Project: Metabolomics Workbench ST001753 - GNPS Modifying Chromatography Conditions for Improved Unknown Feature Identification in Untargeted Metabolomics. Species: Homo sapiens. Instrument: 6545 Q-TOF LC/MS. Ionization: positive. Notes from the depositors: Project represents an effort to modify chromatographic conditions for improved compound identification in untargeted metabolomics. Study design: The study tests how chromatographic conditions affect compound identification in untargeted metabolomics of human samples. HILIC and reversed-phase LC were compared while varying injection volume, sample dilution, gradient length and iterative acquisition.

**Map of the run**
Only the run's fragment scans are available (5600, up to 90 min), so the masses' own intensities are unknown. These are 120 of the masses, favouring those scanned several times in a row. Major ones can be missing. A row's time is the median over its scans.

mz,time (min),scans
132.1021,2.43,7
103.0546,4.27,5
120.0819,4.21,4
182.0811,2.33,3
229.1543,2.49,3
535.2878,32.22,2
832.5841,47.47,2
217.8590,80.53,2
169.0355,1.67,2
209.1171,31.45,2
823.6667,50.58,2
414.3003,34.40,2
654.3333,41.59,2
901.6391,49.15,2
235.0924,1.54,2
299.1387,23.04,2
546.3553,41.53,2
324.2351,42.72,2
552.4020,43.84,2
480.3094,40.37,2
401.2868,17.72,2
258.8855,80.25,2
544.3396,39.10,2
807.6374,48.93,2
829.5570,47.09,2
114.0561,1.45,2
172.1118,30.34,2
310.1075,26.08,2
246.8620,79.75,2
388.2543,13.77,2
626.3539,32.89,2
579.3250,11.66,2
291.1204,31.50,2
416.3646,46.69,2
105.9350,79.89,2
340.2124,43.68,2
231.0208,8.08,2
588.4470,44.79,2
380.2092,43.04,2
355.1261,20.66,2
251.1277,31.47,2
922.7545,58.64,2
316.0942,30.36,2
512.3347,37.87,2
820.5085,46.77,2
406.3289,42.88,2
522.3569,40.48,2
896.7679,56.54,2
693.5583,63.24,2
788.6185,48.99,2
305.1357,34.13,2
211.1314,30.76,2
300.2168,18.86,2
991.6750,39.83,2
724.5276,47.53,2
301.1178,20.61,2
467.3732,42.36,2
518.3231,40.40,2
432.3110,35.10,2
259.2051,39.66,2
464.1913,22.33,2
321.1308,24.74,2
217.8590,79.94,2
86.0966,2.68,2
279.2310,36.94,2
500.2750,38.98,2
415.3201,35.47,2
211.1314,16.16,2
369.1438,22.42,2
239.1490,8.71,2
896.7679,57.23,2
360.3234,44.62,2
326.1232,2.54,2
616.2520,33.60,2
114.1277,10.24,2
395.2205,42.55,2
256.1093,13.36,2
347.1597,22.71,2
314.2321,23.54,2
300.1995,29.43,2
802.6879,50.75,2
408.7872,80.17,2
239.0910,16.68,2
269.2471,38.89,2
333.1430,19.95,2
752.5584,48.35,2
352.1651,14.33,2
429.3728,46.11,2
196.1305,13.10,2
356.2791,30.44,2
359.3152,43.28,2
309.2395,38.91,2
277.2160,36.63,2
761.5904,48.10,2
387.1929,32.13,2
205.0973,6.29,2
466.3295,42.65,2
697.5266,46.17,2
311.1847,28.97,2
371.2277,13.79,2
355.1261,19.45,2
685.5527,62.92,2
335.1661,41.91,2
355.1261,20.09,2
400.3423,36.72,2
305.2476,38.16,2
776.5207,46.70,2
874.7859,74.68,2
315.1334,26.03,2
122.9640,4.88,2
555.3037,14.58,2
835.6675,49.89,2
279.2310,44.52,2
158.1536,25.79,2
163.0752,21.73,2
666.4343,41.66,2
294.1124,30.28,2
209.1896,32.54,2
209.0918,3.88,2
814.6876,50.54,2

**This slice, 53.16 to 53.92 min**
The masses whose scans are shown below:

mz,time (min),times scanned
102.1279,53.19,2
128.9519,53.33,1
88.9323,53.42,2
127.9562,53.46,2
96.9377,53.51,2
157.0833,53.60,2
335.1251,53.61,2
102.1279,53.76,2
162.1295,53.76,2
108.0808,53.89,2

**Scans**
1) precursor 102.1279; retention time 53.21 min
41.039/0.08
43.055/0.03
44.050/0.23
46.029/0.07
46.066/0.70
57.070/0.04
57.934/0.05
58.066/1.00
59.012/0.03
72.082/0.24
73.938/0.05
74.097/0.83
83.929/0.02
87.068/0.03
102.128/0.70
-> [M+H]+ of C6H15N; a weak lead is Triethylamine, CCN(CC)CC or something close to it. Confidence 0.50.
Peak assignments: 41.039: C3H5+; 44.050: C2H6N+ (C4H10 lost); 46.066: C2H8N+ (C4H8 lost); 58.066: C3H8N+ (C3H8 lost); 72.082: C4H10N+ (C2H6 lost); 74.097: C4H12N+ (C2H4 lost); 102.128: C6H16N+ precursor
Ranked candidates for C6H15N [M+H]+: Triethylamine, CCN(CC)CC: 47%; none of these: 53%

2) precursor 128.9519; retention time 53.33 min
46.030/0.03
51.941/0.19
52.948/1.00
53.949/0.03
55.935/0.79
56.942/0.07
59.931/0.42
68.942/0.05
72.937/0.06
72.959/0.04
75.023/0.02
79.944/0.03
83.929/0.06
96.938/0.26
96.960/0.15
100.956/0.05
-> Reads as inorganic or metal-containing ion. Confidence 0.80.

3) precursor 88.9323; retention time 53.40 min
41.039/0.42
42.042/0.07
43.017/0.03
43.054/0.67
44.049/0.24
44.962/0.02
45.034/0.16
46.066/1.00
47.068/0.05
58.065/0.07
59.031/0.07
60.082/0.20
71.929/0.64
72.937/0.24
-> Probably not a sample metabolite as such: iron adduct ion, FeHO2+. Confidence 0.97.

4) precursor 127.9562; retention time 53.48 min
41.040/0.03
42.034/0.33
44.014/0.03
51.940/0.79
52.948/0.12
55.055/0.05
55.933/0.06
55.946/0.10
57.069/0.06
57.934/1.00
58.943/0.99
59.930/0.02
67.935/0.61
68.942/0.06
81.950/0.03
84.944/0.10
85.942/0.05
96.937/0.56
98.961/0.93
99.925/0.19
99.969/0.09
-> Reads as inorganic or metal-containing ion. Confidence 0.80.

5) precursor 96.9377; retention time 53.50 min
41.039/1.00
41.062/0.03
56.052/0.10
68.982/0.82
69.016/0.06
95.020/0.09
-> Reads as inorganic or metal-containing ion. A better scan would help confirm this. Confidence 0.75.

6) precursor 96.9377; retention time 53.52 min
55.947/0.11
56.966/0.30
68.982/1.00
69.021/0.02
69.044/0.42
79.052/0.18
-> Reads as inorganic or metal-containing ion. Confidence 0.80.

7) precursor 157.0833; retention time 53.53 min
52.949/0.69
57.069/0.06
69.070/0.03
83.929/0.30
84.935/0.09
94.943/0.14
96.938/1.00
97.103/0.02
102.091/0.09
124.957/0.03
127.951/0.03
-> Reads as inorganic or metal-containing ion. Confidence 0.80.

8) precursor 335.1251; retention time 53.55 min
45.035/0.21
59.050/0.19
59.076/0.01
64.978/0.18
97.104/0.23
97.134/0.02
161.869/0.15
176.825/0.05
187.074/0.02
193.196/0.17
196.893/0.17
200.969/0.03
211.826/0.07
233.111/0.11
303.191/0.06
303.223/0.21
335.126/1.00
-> Fragments with one fitting formula: 59.050 C3H7O+, 45.035 C2H5O+.

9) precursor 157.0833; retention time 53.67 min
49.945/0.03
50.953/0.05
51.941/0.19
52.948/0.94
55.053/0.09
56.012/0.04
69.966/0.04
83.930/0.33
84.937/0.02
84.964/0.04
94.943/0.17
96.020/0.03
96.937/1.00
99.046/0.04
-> Reads as inorganic or metal-containing ion. Confidence 0.80.

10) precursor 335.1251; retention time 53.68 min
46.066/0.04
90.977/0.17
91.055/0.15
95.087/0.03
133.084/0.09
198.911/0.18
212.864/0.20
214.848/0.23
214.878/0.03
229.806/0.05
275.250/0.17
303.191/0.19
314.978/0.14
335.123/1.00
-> Fragments with one fitting formula: 91.055 C7H7+, 46.066 C2H8N+. Commonly read as 91.055 (benzyl or tropylium), though other structures fit.

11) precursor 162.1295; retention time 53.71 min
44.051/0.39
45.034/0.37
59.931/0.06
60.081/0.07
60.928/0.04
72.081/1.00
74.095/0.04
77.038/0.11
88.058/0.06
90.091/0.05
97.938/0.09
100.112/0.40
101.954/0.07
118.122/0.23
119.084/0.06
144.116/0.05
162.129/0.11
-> Fragments with one fitting formula: 100.112 C6H14N+, 44.051 C2H6N+.

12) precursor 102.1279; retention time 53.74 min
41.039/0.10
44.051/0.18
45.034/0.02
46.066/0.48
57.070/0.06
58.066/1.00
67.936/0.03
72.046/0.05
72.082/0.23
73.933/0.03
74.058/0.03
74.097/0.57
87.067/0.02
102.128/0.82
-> [M+H]+ of C6H15N; a weak lead is Triethylamine, CCN(CC)CC or something close to it. Confidence 0.50.
Peak assignments: 41.039: C3H5+; 44.051: C2H6N+ (C4H10 lost); 46.066: C2H8N+ (C4H8 lost); 57.070: C4H9+ (C2H7N lost); 58.066: C3H8N+ (C3H8 lost); 72.082: C4H10N+ (C2H6 lost); 74.097: C4H12N+ (C2H4 lost); 102.128: C6H16N+ precursor
Ranked candidates for C6H15N [M+H]+: Triethylamine, CCN(CC)CC: 47%; none of these: 53%

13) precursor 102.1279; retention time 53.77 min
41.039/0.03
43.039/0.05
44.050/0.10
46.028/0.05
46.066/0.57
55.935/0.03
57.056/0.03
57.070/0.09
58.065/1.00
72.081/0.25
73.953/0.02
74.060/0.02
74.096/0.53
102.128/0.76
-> [M+H]+ of C6H15N; a weak lead is Triethylamine, CCN(CC)CC or something close to it. Confidence 0.50.
Peak assignments: 44.050: C2H6N+ (C4H10 lost); 46.066: C2H8N+ (C4H8 lost); 57.070: C4H9+ (C2H7N lost); 58.065: C3H8N+ (C3H8 lost); 72.081: C4H10N+ (C2H6 lost); 74.096: C4H12N+ (C2H4 lost); 102.128: C6H16N+ precursor
Ranked candidates for C6H15N [M+H]+: Triethylamine, CCN(CC)CC: 47%; none of these: 53%

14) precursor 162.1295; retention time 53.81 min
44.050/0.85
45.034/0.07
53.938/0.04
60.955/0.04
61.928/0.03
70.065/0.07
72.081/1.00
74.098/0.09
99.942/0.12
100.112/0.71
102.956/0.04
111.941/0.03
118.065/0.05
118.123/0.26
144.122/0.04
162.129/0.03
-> Fragments with one fitting formula: 100.112 C6H14N+, 72.081 C4H10N+, 70.065 C4H8N+, 44.050 C2H6N+.

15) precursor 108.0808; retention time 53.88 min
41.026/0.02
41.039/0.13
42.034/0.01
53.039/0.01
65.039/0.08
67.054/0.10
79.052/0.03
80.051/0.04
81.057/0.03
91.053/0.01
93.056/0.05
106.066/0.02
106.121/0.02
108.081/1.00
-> The ion is C7H10N+. Confidence 1.00. Likely class: Pyridines and derivatives.
Peak assignments: 41.039: C3H5+ (C4H5N lost); 42.034: C2H4N+ (C5H6 lost); 65.039: C5H5+ (C2H5N lost); 67.054: C5H7+ (C2H3N lost); 80.051: C5H6N+ (C2H4 lost); 91.053: C7H7+ (NH3 lost); 108.081: C7H10N+ precursor

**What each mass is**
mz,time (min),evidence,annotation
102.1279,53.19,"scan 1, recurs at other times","tentatively Triethylamine or an isomer, C6H15N [M+H]+, usually a lab contaminant (perhaps background, or a peak's tail)"
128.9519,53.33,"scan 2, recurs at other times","probably an inorganic or metal-containing ion (perhaps background, or a peak's tail)"
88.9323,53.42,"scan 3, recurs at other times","probably an iron adduct ion (perhaps background, or a peak's tail)"
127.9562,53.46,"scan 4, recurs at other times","probably an inorganic or metal-containing ion (perhaps background, or a peak's tail)"
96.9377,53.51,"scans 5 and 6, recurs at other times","probably an inorganic or metal-containing ion (perhaps background, or a peak's tail)"
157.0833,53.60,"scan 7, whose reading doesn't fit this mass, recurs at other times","not assigned (perhaps background, or a peak's tail)"
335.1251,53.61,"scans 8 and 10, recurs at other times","not assigned (perhaps background, or a peak's tail)"
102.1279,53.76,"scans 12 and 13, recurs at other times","tentatively Triethylamine or an isomer, C6H15N [M+H]+, usually a lab contaminant (perhaps background, or a peak's tail)"
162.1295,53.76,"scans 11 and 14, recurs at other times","not assigned (perhaps background, or a peak's tail)"
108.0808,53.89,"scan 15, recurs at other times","C7H10N+ (perhaps background, or a peak's tail)"